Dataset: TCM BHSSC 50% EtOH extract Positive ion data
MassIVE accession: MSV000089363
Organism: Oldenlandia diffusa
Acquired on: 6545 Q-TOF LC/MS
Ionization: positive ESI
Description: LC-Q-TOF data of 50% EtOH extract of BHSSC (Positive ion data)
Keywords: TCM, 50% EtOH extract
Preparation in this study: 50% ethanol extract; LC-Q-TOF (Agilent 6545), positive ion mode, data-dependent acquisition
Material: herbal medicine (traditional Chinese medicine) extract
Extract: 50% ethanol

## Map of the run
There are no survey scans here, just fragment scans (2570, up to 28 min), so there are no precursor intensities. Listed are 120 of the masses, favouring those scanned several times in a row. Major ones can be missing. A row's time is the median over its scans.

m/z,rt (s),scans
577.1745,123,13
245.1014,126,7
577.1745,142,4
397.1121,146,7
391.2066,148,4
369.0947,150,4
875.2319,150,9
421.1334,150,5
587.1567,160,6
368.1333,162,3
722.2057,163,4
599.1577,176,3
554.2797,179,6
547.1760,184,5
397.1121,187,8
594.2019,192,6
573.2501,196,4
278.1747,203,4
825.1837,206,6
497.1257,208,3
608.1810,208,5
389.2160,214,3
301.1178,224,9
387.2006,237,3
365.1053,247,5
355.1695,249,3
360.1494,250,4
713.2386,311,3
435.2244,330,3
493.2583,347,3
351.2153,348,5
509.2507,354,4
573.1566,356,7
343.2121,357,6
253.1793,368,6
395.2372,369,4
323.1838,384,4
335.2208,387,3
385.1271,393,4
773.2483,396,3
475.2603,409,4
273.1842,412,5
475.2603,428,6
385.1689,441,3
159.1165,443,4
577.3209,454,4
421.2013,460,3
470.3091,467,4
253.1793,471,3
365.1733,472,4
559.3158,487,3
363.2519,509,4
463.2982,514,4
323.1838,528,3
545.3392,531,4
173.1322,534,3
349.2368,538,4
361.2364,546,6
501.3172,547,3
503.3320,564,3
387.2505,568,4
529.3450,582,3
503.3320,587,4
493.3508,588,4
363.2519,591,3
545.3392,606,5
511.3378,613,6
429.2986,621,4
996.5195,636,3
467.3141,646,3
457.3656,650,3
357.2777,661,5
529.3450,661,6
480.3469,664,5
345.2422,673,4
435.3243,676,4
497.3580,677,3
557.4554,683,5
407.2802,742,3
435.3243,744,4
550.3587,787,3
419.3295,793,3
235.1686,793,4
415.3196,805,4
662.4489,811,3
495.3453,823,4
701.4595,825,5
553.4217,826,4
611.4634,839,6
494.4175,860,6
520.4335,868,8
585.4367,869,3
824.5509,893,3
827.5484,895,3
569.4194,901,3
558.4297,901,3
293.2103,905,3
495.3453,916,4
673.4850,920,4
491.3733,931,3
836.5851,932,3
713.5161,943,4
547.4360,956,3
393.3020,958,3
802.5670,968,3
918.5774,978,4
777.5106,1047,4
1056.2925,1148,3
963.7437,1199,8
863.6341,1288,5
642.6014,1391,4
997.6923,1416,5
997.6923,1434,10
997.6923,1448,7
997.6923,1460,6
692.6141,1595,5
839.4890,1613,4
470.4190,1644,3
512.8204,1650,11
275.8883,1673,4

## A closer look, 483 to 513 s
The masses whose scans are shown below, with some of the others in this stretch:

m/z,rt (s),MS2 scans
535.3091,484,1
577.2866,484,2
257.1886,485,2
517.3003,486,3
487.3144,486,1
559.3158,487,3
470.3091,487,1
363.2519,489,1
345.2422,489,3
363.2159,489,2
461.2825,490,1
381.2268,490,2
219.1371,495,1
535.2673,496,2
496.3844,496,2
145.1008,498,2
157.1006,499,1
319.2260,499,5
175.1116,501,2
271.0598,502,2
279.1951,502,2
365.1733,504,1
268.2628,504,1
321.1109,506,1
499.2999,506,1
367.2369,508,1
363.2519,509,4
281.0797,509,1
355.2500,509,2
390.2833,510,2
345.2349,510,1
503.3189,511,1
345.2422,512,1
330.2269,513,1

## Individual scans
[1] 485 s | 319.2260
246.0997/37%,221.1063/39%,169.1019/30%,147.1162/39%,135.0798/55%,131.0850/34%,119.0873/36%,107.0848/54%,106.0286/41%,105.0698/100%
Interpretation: Ion C20H31O3+, likely [M+H]+ of C20H30O3; structure open.
Peak assignments:
  105.0698 C8H9+
  107.0848 C8H11+
  131.0850 C10H11+
  135.0798 C9H11O+
  147.1162 C11H15+
  169.1019 C13H13+

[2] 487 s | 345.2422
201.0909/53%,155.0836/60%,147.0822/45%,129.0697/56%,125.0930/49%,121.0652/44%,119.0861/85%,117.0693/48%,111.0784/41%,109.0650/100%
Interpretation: Ion formula probably C22H33O3+.
Possible structures for C22H32O3 [M+H]+ (probability):
  Penostatin A, CCCCCCCC=CC1OC2C(=O)C=C3CC(O)CC3C2C=C1C, p=38%
  other, p=62%
Peak assignments:
  109.0650 C7H9O+
  117.0693 C9H9+
  119.0861 C9H11+
  121.0652 C8H9O+
  129.0697 C10H9+
  155.0836 C12H11+
  201.0909 C13H13O2+

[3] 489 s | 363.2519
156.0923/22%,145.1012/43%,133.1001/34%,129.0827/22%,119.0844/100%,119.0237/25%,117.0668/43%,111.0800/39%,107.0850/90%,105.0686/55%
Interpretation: Ion C22H35O4+, likely [M+H]+ of C22H34O4; structure open.
Peak assignments:
  105.0686 C8H9+
  107.0850 C8H11+
  111.0800 C7H11O+
  119.0844 C9H11+
  133.1001 C10H13+
  145.1012 C11H13+

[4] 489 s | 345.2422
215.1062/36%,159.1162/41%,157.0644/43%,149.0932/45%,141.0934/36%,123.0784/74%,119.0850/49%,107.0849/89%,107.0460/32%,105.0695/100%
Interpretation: Ion C22H33O3+, likely [M+H]+ of C22H32O3; structure open.

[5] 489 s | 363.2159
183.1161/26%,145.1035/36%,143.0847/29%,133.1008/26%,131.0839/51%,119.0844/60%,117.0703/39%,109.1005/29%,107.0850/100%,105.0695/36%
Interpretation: Ion C21H31O5+, likely [M+H]+ of C21H30O5; structure open.
Peak assignments:
  105.0695 C8H9+
  107.0850 C8H11+
  109.1005 C8H13+
  117.0703 C9H9+
  119.0844 C9H11+
  131.0839 C10H11+
  133.1008 C10H13+
  143.0847 C11H11+
  183.1161 C14H15+

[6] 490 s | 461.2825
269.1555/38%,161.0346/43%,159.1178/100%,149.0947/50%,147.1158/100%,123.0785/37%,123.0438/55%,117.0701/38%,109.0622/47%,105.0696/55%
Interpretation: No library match. No confident formula. Fragments with one fitting formula: 117.0701 C9H9+, 105.0696 C8H9+.

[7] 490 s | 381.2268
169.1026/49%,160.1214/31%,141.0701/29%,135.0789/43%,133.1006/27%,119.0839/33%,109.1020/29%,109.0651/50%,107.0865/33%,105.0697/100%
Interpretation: Ion formula probably C21H33O6+.
Peak assignments:
  105.0697 C8H9+
  107.0865 C8H11+
  109.0651 C7H9O+
  109.1020 C8H13+
  119.0839 C9H11+
  133.1006 C10H13+
  135.0789 C9H11O+
  141.0701 C11H9+

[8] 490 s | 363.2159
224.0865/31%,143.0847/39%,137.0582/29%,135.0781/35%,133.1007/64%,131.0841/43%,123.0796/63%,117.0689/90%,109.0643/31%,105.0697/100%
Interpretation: Ion C21H31O5+, likely [M+H]+ of C21H30O5; structure open.
Peak assignments:
  105.0697 C8H9+
  109.0643 C7H9O+
  117.0689 C9H9+
  123.0796 C8H11O+
  131.0841 C10H11+
  133.1007 C10H13+
  137.0582 C8H9O2+
  143.0847 C11H11+

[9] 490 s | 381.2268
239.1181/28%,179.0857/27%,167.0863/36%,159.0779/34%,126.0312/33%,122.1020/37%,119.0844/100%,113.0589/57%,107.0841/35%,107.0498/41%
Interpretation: Ion formula probably C21H33O6+.
Peak assignments:
  107.0498 C7H7O+
  107.0841 C8H11+
  113.0589 C6H9O2+
  119.0844 C9H11+
  167.0863 C13H11+
  179.0857 C14H11+

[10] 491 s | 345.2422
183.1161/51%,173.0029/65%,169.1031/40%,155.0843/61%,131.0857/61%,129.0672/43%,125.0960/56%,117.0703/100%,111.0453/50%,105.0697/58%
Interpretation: Ion formula probably C22H33O3+.

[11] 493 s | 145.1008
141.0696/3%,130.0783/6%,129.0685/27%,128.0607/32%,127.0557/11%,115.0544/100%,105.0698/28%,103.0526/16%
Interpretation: Composition C11H13+; not identified further.
Peak assignments:
  103.0526 C8H7+
  105.0698 C8H9+
  115.0544 C9H7+
  129.0685 C10H9+

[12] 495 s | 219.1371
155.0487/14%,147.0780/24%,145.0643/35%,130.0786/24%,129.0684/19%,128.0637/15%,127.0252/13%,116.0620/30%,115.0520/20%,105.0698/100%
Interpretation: Composition C14H19O2+; not identified further.
Possible structures for C14H18O2 [M+H]+ (probability):
  Pterosin B, Cc1cc2c(c(C)c1CCO)C(=O)C(C)C2, p=9%
  10-Epi-8-deoxy-cumambrin B, C=C1C(=O)OC2C1CCCC1CC=C(C)C12, p=4%
  other, p=87%
Peak assignments:
  105.0698 C8H9+
  129.0684 C10H9+
  145.0643 C10H9O+

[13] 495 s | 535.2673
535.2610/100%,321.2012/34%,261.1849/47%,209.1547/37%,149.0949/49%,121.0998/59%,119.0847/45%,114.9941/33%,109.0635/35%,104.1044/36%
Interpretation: Ion C30H40NaO7+, likely [M+Na]+ of C30H40O7; structure open. This ion alone may not settle the call.
Peak assignments:
  109.0635 C7H9O+
  119.0847 C9H11+
  149.0949 C10H13O+
  209.1547 C13H21O2+
  261.1849 C17H25O2+
  321.2012 C17H30NaO4+
  535.2610 precursor

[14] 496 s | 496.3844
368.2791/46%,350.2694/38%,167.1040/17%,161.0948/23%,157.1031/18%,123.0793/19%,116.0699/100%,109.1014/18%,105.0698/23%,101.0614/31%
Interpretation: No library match. No confident formula. Fragments with one fitting formula: 116.0699 C5H10NO2+, 109.1014 C8H13+, 105.0698 C8H9+.

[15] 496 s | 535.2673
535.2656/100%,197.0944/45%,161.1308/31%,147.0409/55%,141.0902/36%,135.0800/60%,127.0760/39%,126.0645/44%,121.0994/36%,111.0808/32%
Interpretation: Ion formula probably C30H40NaO7+. This ion alone may not settle the call.
Peak assignments:
  111.0808 C7H11O+
  127.0760 C7H11O2+
  135.0800 C9H11O+
  141.0902 C8H13O2+
  147.0409 C7H8NaO2+
  535.2656 precursor

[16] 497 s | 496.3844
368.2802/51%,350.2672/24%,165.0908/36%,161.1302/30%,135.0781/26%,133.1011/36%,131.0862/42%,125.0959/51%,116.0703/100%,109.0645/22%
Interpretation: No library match. No confident formula. Fragments with one fitting formula: 133.1011 C10H13+, 131.0862 C10H11+, 116.0703 C5H10NO2+.

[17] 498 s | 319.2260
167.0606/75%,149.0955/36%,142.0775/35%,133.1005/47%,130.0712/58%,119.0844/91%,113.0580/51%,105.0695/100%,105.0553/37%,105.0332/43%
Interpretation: Ion C20H31O3+, likely [M+H]+ of C20H30O3; structure open.
Possible structures for C20H30O3 [M+H]+ (probability):
  Oxymesterone, CC12CCC(=O)C(O)=C1CCC1C2CCC2(C)C1CCC2(C)O, p=46%
  other, p=54%
Peak assignments:
  105.0332 C7H5O+
  105.0553 C4H9O3+
  105.0695 C8H9+
  113.0580 C6H9O2+
  119.0844 C9H11+
  133.1005 C10H13+
  149.0955 C10H13O+

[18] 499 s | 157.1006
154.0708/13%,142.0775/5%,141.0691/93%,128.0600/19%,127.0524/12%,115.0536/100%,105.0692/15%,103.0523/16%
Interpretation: Composition C12H13+; not identified further.
Peak assignments:
  105.0692 C8H9+
  115.0536 C9H7+
  127.0524 C10H7+
  141.0691 C11H9+

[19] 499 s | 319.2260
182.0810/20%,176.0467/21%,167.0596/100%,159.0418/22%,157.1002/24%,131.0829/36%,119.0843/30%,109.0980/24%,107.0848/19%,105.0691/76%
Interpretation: Composition C20H31O3+; not identified further. Some main peaks are unassigned, so the spectrum may be mixed.

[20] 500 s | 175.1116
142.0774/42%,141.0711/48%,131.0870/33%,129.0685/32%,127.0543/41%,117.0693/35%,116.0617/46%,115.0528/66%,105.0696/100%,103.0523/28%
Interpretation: Composition C12H15O+; not identified further.
Peak assignments:
  105.0696 C8H9+
  115.0528 C9H7+
  117.0693 C9H9+
  127.0543 C10H7+
  129.0685 C10H9+

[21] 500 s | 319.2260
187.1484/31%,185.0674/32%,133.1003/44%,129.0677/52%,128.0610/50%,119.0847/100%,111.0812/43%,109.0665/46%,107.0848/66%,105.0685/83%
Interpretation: Ion C20H31O3+, likely [M+H]+ of C20H30O3; structure open.
Peak assignments:
  105.0685 C8H9+
  107.0848 C8H11+
  111.0812 C7H11O+
  119.0847 C9H11+
  133.1003 C10H13+
  187.1484 C14H19+

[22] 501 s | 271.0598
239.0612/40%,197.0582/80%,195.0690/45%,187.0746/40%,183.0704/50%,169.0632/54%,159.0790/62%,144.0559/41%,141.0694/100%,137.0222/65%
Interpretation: Composition C15H11O5+; not identified further.
Peak assignments:
  137.0222 C7H5O3+
  141.0694 C11H9+
  169.0632 C12H9O+
  187.0746 C12H11O2+
  197.0582 C13H9O2+

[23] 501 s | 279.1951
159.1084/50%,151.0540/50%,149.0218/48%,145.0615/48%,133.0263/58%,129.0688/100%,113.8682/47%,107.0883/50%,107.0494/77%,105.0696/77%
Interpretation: Composition C17H27O3+; not identified further. Some main peaks are unassigned, so the spectrum may be mixed.

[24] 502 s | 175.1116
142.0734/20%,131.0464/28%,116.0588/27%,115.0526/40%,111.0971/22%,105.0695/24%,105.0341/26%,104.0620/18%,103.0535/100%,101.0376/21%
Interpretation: Ion formula probably C12H15O+.
Peak assignments:
  101.0376 C8H5+
  103.0535 C8H7+
  105.0341 C7H5O+
  105.0695 C8H9+
  115.0526 C9H7+

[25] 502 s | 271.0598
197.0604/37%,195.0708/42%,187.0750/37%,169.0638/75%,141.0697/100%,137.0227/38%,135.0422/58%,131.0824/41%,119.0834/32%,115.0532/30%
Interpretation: Composition C15H11O5+; not identified further.
Peak assignments:
  115.0532 C9H7+
  135.0422 C8H7O2+
  137.0227 C7H5O3+
  141.0697 C11H9+
  169.0638 C12H9O+
  187.0750 C12H11O2+
  197.0604 C13H9O2+

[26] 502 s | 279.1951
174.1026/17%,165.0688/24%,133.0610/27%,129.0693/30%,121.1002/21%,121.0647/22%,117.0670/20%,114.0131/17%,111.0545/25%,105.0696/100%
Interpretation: Composition C17H27O3+; not identified further. Some main peaks are unassigned, so the spectrum may be mixed.

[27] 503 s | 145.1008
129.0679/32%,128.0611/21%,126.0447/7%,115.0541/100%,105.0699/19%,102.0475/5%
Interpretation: Composition C11H13+; not identified further.
Peak assignments:
  105.0699 C8H9+
  115.0541 C9H7+

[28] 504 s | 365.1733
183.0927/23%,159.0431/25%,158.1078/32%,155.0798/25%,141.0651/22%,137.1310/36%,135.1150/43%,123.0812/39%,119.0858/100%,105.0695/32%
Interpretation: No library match. Tentative formulas, best first: C15H29N2O6S+ 0.12. Fragments with one fitting formula: 123.0812 C8H11O+, 119.0858 C9H11+, 105.0695 C8H9+.

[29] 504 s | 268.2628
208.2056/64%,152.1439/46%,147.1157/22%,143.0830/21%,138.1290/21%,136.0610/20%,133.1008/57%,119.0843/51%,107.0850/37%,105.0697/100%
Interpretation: Ion formula probably C17H34NO+.
Peak assignments:
  105.0697 C8H9+
  107.0850 C8H11+
  119.0843 C9H11+
  133.1008 C10H13+
  147.1157 C11H15+
  152.1439 C10H18N+
  208.2056 C14H26N+

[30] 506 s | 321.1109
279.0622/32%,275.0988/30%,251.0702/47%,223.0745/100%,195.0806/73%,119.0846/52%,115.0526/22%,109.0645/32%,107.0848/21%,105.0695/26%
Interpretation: Ion formula probably C20H17O4+.
Peak assignments:
  105.0695 C8H9+
  107.0848 C8H11+
  109.0645 C7H9O+
  115.0526 C9H7+
  119.0846 C9H11+
  195.0806 C14H11O+
  223.0745 C15H11O2+
  251.0702 C16H11O3+
  279.0622 C17H11O4+

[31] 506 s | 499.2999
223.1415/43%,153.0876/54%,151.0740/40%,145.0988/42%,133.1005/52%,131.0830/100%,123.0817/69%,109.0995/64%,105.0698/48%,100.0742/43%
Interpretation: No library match. No confident formula. Fragments with one fitting formula: 133.1005 C10H13+, 105.0698 C8H9+.

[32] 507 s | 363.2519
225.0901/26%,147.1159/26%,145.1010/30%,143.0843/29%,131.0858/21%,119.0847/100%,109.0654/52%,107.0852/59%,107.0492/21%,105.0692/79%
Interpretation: Ion C22H35O4+, likely [M+H]+ of C22H34O4; structure open.
Peak assignments:
  105.0692 C8H9+
  107.0492 C7H7O+
  107.0852 C8H11+
  109.0654 C7H9O+
  119.0847 C9H11+
  131.0858 C10H11+
  143.0843 C11H11+
  145.1010 C11H13+
  147.1159 C11H15+

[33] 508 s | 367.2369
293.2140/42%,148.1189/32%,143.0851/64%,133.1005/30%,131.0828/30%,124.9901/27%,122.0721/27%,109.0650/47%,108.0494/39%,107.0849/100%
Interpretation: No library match. No confident formula. Fragments with one fitting formula: 143.0851 C11H11+, 133.1005 C10H13+, 107.0849 C8H11+.

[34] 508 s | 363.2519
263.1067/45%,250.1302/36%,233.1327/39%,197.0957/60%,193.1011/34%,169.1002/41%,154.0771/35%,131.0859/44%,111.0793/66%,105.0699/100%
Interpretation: Ion C22H35O4+, likely [M+H]+ of C22H34O4; structure open.
Peak assignments:
  105.0699 C8H9+
  111.0793 C7H11O+
  131.0859 C10H11+
  169.1002 C13H13+
  193.1011 C15H13+
  197.0957 C14H13O+

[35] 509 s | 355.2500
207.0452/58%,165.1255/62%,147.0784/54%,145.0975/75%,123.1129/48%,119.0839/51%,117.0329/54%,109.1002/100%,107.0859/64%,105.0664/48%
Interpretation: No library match. No confident formula. Fragments with one fitting formula: 107.0859 C8H11+.

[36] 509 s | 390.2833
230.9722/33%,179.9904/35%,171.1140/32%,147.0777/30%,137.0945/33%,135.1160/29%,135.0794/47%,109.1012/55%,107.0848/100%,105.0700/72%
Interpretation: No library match. No confident formula. Fragments with one fitting formula: 109.1012 C8H13+, 105.0700 C8H9+.

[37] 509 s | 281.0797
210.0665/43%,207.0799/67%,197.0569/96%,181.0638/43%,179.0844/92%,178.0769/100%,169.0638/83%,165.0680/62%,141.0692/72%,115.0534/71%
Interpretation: Ion C17H13O4+, likely [M+H]+ of C17H12O4; structure open.
Peak assignments:
  115.0534 C9H7+
  141.0692 C11H9+
  165.0680 C13H9+
  169.0638 C12H9O+
  179.0844 C14H11+
  181.0638 C13H9O+
  207.0799 C15H11O+

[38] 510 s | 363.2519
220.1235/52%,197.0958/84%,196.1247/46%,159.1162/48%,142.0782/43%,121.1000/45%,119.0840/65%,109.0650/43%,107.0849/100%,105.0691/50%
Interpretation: Ion C22H35O4+, likely [M+H]+ of C22H34O4; structure open.
Possible structures (probability):
  CCC1OC(=O)CC(O)C(C)C(O)C(C)CC(C)C(=O)C=CC(C)=CC1C as [M+H-H2O]+, p=4%
  CC(=O)OC(CC1(C)C(C)CCC2(C)C(C)=CC(=O)CC21)C(C)=CCO as [M+H]+, p=4%
  14-acetyl-mutilin, C=CC1(C)CC(OC(C)=O)C2(C)C(C)CCC3(CCC(=O)C32)C(C)C1O as [M+H]+, p=3%
  other, p=89%
Peak assignments:
  105.0691 C8H9+
  107.0849 C8H11+
  109.0650 C7H9O+
  119.0840 C9H11+
  121.1000 C9H13+
  159.1162 C12H15+
  197.0958 C14H13O+

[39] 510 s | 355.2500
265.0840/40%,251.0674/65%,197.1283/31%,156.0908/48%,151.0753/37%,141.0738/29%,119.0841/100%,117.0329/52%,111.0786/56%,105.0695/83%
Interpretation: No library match. No confident formula. Fragments with one fitting formula: 105.0695 C8H9+.

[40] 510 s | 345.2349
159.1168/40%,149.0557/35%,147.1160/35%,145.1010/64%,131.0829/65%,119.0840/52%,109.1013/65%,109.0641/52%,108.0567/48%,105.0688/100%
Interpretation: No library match. No confident formula. Fragments with one fitting formula: 159.1168 C12H15+, 145.1010 C11H13+, 109.1013 C8H13+.

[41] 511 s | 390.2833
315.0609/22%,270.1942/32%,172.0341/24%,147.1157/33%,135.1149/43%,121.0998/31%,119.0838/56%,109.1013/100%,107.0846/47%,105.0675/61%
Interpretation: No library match. No confident formula. Fragments with one fitting formula: 109.1013 C8H13+.

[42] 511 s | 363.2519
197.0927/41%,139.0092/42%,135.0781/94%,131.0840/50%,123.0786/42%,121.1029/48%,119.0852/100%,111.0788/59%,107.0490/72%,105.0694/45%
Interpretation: Composition C22H35O4+; not identified further. Some main peaks are unassigned, so the spectrum may be mixed.

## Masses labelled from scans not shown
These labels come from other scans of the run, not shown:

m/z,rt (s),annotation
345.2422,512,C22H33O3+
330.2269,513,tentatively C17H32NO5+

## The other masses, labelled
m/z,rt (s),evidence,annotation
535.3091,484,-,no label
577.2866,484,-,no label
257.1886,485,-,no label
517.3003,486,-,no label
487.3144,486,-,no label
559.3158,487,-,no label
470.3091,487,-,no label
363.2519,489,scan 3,probably C22H34O4 [M+H]+
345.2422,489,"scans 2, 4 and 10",probably C22H32O3 [M+H]+
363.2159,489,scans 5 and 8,probably C21H30O5 [M+H]+
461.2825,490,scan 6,no label
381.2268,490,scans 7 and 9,tentatively C21H33O6+
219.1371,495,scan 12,C14H19O2+
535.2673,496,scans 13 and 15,probably C30H40O7 [M+Na]+
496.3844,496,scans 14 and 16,no label
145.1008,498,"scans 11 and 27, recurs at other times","C11H13+ (perhaps background, or a peak's tail)"
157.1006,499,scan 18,C12H13+
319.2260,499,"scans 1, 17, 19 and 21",probably C20H30O3 [M+H]+
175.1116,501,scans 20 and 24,C12H15O+
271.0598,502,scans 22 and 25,C15H11O5+
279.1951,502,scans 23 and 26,probably C17H27O3+ (the spectrum may be mixed)
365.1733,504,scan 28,no label
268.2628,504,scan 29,tentatively C17H34NO+
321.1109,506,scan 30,tentatively C20H17O4+
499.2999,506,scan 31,no label
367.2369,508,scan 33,no label
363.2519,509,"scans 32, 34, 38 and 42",probably C22H34O4 [M+H]+
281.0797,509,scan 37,probably C17H12O4 [M+H]+
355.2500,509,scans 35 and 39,no label
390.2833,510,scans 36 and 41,no label
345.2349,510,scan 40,no label
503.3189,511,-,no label